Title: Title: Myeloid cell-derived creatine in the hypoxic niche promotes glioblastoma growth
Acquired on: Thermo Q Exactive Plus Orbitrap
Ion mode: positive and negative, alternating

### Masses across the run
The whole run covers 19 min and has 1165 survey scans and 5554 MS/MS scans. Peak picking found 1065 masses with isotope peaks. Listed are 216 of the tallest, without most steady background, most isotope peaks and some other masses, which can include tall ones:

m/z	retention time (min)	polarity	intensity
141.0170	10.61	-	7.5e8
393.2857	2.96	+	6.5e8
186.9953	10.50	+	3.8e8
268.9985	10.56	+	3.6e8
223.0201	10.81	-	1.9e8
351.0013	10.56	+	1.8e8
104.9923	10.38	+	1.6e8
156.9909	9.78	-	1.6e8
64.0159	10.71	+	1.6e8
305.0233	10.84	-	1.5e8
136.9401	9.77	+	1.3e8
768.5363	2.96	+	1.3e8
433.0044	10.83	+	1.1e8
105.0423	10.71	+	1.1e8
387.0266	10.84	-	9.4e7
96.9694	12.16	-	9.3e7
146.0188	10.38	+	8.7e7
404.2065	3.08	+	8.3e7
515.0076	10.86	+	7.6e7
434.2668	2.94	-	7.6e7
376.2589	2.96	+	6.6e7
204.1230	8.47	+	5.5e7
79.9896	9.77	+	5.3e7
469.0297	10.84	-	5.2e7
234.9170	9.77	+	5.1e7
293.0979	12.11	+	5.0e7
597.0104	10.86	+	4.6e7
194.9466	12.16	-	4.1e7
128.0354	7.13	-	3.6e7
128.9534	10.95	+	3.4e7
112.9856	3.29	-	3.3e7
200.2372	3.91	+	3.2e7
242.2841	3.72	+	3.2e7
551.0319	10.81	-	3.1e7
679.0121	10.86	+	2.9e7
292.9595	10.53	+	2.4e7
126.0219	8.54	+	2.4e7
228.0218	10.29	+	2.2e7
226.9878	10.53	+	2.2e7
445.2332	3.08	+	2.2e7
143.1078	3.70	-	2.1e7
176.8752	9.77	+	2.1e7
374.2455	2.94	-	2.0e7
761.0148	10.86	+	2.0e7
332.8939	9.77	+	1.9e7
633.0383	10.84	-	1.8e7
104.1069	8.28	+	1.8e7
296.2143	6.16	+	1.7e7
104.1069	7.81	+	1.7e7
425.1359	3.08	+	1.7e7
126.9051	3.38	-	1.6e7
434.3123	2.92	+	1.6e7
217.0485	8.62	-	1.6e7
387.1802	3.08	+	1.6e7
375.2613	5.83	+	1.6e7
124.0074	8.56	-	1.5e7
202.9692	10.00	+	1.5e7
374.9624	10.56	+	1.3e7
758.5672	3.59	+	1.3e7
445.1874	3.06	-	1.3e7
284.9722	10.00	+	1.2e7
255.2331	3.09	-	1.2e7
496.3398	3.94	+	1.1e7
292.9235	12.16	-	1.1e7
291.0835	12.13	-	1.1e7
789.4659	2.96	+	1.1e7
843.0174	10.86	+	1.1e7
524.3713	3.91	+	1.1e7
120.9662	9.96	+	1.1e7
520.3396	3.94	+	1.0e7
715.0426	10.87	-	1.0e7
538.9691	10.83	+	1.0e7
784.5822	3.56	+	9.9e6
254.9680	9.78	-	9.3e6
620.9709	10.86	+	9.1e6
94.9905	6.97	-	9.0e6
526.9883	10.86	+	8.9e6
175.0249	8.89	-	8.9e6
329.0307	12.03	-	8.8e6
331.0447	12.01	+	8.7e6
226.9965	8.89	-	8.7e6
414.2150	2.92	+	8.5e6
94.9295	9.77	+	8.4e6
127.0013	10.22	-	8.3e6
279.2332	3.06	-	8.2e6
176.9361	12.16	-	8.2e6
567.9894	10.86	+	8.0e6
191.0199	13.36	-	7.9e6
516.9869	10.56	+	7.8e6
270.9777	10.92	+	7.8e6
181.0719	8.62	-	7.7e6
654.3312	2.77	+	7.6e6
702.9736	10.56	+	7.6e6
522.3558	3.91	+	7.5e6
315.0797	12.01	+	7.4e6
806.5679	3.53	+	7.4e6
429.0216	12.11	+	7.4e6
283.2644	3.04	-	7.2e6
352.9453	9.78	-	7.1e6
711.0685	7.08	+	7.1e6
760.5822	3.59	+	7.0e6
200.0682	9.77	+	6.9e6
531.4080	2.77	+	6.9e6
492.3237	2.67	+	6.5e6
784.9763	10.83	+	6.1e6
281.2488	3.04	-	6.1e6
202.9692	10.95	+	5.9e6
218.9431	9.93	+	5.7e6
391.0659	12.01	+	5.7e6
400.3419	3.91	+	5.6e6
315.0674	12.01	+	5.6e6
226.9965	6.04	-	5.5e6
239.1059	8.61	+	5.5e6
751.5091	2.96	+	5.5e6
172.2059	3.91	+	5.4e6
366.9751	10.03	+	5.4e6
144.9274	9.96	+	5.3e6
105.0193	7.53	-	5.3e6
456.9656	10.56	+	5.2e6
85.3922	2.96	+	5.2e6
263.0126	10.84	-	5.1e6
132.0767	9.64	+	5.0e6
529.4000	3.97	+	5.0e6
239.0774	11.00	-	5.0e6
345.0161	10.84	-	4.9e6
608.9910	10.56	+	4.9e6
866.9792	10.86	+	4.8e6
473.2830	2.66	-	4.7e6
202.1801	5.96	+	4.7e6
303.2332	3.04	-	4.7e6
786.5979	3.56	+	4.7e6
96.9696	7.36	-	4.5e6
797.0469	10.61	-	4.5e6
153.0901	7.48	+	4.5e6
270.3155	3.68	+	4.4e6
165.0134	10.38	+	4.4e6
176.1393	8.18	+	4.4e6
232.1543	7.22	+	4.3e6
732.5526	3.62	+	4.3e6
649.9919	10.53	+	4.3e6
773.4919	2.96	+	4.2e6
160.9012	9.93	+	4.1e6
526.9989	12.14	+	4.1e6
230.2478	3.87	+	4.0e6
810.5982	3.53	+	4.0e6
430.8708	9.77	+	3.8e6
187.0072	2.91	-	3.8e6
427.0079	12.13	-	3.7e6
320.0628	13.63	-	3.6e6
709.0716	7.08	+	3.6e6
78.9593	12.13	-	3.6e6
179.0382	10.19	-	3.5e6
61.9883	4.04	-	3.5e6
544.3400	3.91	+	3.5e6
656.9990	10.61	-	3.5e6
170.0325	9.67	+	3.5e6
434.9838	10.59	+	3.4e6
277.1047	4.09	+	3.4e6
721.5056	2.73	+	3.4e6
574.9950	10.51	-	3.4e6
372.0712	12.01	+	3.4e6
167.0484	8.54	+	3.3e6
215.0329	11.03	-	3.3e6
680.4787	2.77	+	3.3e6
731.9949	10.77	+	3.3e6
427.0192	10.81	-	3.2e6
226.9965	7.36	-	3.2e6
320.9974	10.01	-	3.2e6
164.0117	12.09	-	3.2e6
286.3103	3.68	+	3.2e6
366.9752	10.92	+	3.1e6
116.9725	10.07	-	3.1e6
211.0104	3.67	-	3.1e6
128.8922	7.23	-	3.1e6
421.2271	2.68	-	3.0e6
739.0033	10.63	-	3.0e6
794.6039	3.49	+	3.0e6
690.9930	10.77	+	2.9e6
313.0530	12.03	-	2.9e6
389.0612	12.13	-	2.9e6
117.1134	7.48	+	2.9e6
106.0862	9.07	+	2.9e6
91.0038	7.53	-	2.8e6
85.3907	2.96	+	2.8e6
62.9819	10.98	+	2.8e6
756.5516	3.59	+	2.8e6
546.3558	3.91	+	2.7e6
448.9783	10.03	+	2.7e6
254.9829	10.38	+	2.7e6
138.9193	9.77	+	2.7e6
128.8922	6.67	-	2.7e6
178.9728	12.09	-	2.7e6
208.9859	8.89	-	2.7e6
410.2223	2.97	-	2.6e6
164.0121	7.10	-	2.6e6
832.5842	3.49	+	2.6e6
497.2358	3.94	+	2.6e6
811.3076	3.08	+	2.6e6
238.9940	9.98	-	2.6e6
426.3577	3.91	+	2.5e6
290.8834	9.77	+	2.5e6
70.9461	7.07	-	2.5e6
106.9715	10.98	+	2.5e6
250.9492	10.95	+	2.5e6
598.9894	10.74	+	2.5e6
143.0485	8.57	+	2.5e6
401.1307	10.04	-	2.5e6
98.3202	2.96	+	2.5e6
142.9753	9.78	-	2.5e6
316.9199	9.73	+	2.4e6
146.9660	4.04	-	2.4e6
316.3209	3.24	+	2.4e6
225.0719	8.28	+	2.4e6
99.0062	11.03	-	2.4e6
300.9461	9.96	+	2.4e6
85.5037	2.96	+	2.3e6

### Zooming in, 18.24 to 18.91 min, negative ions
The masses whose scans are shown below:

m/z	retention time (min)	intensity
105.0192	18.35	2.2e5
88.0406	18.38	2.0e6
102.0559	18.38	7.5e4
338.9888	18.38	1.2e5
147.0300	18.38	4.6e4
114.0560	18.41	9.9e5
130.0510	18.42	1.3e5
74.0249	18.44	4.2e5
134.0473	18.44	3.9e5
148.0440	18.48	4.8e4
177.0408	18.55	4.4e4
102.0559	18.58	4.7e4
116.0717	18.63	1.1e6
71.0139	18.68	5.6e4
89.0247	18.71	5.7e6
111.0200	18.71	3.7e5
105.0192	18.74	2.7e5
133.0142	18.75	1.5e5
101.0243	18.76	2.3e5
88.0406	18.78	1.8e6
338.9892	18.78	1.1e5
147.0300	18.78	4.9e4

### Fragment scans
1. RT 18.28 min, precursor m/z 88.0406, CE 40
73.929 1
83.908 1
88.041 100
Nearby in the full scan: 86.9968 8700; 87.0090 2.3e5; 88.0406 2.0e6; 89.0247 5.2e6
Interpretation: The ion is C3H6NO2-. Possibly formed in the source.

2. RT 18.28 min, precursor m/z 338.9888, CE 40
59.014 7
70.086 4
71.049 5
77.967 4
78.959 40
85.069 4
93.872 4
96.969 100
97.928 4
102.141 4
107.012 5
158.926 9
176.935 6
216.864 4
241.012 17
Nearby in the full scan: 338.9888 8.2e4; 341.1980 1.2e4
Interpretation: Ion formula probably C6H13O12P2-. This spectrum alone may not be enough to confirm it.
Annotated peaks: m/z 59.014 C2H3O2- | m/z 71.049 C4H7O- | m/z 78.959 O3P- | m/z 96.969 H2O4P- | m/z 241.012 C6H10O8P- (H3PO4 lost)
Ranked candidates: 1,6-di-O-phosphono-fructose, O=C(COP(=O)(O)O)C(O)C(O)C(O)COP(=O)(O)O as [M-H]-: 27% | Dihydroxyacetone phosphate, O=C(CO)COP(=O)(O)O as [2M-H]-: 14% | Fosfructose, O=P(O)(O)OCC1OC(O)(COP(=O)(O)O)C(O)C1O as [M-H]-: 10% | something else: 49%

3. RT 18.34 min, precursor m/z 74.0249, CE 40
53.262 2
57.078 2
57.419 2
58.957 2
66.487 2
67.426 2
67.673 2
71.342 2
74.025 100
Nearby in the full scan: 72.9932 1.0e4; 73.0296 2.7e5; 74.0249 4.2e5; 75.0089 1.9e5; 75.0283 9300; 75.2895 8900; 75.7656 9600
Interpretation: The ion is C2H4NO2-. Possibly formed in the source.

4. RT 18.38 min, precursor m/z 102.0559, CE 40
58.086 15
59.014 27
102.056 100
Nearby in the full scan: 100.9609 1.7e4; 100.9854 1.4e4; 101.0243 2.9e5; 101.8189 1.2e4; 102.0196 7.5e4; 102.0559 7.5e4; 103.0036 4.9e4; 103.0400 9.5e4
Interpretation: Ion C4H8NO2-, likely [M-H]- of C4H9NO2; structure open. The spectrum may be mixed.
Annotated peaks: m/z 59.014 C2H3O2- (C2H5N lost) | m/z 102.056 precursor

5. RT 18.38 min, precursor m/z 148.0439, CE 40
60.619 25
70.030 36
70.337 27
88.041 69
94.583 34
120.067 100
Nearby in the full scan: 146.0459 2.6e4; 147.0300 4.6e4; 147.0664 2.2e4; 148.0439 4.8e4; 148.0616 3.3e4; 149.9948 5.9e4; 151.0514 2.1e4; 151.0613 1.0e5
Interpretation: The ion is C5H10NO2S-. Some main peaks are unassigned, so the spectrum may be mixed.

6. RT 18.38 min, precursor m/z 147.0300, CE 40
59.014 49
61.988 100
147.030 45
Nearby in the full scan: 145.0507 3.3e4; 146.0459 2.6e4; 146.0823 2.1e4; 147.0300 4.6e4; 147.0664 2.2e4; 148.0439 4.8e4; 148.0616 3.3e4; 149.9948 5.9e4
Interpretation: The ion is C5H7O5-. A better scan would help confirm this.

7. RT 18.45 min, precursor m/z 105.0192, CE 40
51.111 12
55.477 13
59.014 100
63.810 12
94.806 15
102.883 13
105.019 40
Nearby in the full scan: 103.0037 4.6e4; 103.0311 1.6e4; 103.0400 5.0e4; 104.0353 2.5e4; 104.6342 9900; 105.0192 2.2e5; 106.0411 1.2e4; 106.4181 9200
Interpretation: The ion is C3H5O4-. A better scan would help confirm this.
Annotated peaks: m/z 59.014 C2H3O2- (CH2O2 lost) | m/z 105.019 precursor

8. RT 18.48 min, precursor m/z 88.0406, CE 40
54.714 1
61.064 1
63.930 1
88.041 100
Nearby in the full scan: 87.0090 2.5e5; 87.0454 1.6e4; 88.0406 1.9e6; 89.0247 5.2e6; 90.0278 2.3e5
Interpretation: The ion is C3H6NO2-. Possibly formed in the source.

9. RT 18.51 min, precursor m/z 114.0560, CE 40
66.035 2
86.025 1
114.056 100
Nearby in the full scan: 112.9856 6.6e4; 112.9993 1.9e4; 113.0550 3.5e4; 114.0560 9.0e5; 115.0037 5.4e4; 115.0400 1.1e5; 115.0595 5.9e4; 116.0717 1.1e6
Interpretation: Proline, O=C(O)C1CCCN1 or a close isomer (C5H9NO2, [M-H]-). Likely class: Carboxylic acids and derivatives.
Annotated peaks: m/z 66.035 C4H4N- (CH4O2 lost) | m/z 86.025 C3H4NO2- (C2H4 lost) | m/z 114.056 precursor
Ranked candidates for C5H9NO2 [M-H]-: Proline, O=C(O)C1CCCN1: 48% | something else: 52%

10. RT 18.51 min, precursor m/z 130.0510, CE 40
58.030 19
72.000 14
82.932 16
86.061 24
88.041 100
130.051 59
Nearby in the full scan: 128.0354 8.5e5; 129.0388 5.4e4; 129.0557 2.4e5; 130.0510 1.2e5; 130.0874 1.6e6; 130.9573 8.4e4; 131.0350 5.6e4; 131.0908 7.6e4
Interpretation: [M-H]- of C5H9NO3; a weak lead is N-acetylalanine, CC(=O)NC(C)C(=O)O or something close to it. Likely class: Carboxylic acids and derivatives. The spectrum may be mixed.
Annotated peaks: m/z 58.030 C2H4NO- (C3H4O2 lost) | m/z 86.061 C4H8NO- (CO2 lost) | m/z 88.041 C3H6NO2- (C2H2O lost) | m/z 130.051 precursor
Ranked candidates for C5H9NO3 [M-H]-: N-acetylalanine, CC(=O)NC(C)C(=O)O: 41% | 2-(1-hydroxyethenylamino)propanoic acid, C=C(O)NC(C)C(=O)O: 23% | N-Acetyl-beta-alanine, CC(=O)NCCC(=O)O: 16% | something else: 20%

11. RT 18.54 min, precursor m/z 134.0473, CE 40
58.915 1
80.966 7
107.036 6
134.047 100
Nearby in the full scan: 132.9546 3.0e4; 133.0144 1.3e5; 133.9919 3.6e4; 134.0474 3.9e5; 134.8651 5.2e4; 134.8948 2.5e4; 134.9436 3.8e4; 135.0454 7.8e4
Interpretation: The ion is C5H4N5-.

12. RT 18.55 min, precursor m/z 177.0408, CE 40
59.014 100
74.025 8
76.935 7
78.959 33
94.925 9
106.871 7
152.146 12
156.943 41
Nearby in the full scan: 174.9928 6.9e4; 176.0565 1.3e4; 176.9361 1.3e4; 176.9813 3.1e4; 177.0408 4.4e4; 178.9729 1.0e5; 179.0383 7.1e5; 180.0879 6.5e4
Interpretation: Ion formula probably C6H9O6-. The spectrum may be mixed.
Annotated peaks: m/z 59.014 C2H3O2-

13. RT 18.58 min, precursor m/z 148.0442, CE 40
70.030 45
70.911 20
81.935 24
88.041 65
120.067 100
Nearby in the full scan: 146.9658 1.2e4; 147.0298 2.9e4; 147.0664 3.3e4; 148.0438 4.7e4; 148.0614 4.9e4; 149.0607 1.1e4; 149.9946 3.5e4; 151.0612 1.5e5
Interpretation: The ion is C5H10NO2S-. Some main peaks are unassigned, so the spectrum may be mixed. The spectrum may be mixed.

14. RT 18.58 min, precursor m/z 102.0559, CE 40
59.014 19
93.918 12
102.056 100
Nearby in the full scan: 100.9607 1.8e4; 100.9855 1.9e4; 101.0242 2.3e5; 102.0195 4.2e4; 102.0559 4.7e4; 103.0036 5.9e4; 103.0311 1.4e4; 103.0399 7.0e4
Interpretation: Ion C4H8NO2-, likely [M-H]- of C4H9NO2; structure open. A better scan would help confirm this.
Annotated peaks: m/z 59.014 C2H3O2- (C2H5N lost) | m/z 102.056 precursor
Ranked candidates for C4H9NO2 [M-H]-: gamma-Aminobutyric acid, NCCCC(=O)O: 21% | 3-amino-3-hydroxybutan-2-one, CC(=O)C(C)(N)O: 3% | something else: 76%

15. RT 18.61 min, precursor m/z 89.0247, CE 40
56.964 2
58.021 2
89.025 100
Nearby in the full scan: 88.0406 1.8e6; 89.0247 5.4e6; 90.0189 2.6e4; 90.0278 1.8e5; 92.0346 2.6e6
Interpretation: The ion is C3H5O3-. A better scan would help confirm this.

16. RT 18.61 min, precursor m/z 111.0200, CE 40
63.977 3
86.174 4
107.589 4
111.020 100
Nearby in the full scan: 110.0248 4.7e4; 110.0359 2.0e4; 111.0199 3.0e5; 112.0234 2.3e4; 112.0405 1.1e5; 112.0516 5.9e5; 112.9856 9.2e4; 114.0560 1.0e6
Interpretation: The ion is C4H3N2O2-. A better scan would help confirm this.

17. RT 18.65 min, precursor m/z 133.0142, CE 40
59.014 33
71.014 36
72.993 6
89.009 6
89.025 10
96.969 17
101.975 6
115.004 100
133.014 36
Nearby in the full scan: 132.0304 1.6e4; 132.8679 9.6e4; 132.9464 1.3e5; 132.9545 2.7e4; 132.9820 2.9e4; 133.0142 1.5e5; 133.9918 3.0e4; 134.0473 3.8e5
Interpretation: C4H6O5, seen as [M-H]-. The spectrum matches Malic acid, O=C(O)CC(O)C(=O)O (MSI level 2). (Organic acids and derivatives > Hydroxy acids and derivatives).
Annotated peaks: m/z 59.014 C2H3O2- acetate or sugar cross-ring ion | m/z 71.014 C3H3O2- (CH2O3 lost) | m/z 72.993 C2HO3- (C2H4O2 lost) | m/z 89.025 C3H5O3- (CO2 lost) | m/z 115.004 C4H3O4- (H2O lost) | m/z 133.014 precursor

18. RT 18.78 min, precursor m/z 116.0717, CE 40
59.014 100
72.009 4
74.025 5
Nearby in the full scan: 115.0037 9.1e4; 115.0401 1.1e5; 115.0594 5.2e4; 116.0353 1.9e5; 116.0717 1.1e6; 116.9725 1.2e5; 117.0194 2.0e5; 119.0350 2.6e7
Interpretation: The ion is C5H10NO2-.
Annotated peaks: m/z 59.014 C2H3O2- (C3H7N lost) | m/z 74.025 C2H4NO2- (C3H6 lost)

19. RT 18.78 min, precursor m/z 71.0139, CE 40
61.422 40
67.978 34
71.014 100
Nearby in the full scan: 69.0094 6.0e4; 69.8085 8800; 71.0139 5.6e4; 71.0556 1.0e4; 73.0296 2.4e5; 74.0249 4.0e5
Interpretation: The ion is C3H3O2-. Possibly formed in the source.

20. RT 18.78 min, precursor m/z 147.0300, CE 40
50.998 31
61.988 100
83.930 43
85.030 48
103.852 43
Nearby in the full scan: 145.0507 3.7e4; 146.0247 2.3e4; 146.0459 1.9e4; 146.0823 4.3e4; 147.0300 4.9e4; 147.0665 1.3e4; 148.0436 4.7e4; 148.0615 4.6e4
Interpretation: Ion formula probably C5H7O5-. Some main peaks are unassigned, so the spectrum may be mixed.

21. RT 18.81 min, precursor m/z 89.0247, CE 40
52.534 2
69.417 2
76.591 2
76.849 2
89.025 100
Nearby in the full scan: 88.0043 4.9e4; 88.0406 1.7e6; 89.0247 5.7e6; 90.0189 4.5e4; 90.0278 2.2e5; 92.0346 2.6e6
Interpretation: The ion is C3H5O3-. A better scan would help confirm this.

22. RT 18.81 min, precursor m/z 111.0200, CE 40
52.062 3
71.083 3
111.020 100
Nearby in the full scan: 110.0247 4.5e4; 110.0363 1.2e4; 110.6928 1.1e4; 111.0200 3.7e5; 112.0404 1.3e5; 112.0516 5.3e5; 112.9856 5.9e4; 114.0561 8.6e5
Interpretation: The ion is C4H3N2O2-. A better scan would help confirm this.

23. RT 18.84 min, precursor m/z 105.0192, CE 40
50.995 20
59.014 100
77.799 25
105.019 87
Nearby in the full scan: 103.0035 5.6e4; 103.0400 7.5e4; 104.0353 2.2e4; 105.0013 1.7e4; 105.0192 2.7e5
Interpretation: The ion is C3H5O4-. A better scan would help confirm this.
Annotated peaks: m/z 59.014 C2H3O2- (CH2O2 lost) | m/z 105.019 precursor

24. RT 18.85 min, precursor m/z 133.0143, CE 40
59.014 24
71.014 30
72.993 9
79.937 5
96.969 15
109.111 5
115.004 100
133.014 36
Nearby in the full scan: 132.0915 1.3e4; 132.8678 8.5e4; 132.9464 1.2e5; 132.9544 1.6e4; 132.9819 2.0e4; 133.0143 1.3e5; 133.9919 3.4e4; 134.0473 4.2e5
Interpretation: The ion is C4H5O5-.
Annotated peaks: m/z 59.014 C2H3O2- (C2H2O3 lost) | m/z 71.014 C3H3O2- (CH2O3 lost) | m/z 72.993 C2HO3- (C2H4O2 lost) | m/z 115.004 C4H3O4- (H2O lost) | m/z 133.014 precursor

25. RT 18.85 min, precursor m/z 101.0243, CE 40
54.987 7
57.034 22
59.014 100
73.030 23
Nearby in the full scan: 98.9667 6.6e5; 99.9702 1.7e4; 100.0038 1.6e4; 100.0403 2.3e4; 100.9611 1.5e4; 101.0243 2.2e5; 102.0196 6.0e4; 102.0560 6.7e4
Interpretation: The ion is C4H5O3-.
Annotated peaks: m/z 57.034 C3H5O- (CO2 lost) | m/z 59.014 C2H3O2- (C2H2O lost) | m/z 73.030 C3H5O2- (CO lost)

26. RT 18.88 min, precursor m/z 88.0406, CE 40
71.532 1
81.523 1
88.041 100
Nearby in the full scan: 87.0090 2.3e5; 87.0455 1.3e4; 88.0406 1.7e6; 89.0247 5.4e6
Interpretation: The ion is C3H6NO2-. Possibly formed in the source.

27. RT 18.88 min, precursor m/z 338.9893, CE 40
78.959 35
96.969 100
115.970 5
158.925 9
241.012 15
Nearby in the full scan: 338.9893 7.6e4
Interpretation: Ion C6H13O12P2-, likely [M-H]- of C6H14O12P2; structure open. Likely class: Organooxygen compounds.
Annotated peaks: m/z 78.959 O3P- | m/z 96.969 H2O4P- | m/z 241.012 C6H10O8P- (H3PO4 lost)

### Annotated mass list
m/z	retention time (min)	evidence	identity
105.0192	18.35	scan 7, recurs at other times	probably C3H5O4- (perhaps background, or a peak's tail)
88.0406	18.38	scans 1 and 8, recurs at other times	probably C3H6NO2- (perhaps background, or a peak's tail)
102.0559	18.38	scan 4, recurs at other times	probably C4H9NO2 [M-H]- (the spectrum may be mixed) (perhaps background, or a peak's tail)
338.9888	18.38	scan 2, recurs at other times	tentatively C6H13O12P2- (perhaps background, or a peak's tail)
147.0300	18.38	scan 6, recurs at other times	probably C5H7O5- (perhaps background, or a peak's tail)
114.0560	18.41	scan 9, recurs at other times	Proline or an isomer, C5H9NO2 [M-H]- (perhaps background, or a peak's tail)
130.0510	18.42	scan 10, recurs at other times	tentatively N-acetylalanine or an isomer, C5H9NO3 [M-H]- (the spectrum may be mixed) (perhaps background, or a peak's tail)
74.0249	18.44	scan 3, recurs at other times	probably C2H4NO2- (perhaps background, or a peak's tail)
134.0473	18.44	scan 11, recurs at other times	probably C5H4N5- (perhaps background, or a peak's tail)
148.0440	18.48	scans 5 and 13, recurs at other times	probably C5H10NO2S- (the spectrum may be mixed) (perhaps background, or a peak's tail)
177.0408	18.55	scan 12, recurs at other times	tentatively C6H9O6- (the spectrum may be mixed) (perhaps background, or a peak's tail)
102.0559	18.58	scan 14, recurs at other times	probably C4H9NO2 [M-H]- (perhaps background, or a peak's tail)
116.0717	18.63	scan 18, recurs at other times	C5H10NO2- (perhaps background, or a peak's tail)
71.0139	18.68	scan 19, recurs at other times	probably C3H3O2- (perhaps background, or a peak's tail)
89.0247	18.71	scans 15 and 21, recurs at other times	probably C3H5O3- (perhaps background, or a peak's tail)
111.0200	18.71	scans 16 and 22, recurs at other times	probably C4H3N2O2- (perhaps background, or a peak's tail)
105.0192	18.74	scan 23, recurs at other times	probably C3H5O4- (perhaps background, or a peak's tail)
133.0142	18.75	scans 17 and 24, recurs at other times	putatively Malic acid, C4H6O5 [M-H]- (perhaps background, or a peak's tail)
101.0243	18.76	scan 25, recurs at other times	C4H5O3- (perhaps background, or a peak's tail)
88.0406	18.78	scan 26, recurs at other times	probably C3H6NO2- (perhaps background, or a peak's tail)
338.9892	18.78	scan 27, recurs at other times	probably C6H14O12P2 [M-H]- (perhaps background, or a peak's tail)
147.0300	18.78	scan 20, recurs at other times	tentatively C5H7O5- (the spectrum may be mixed) (perhaps background, or a peak's tail)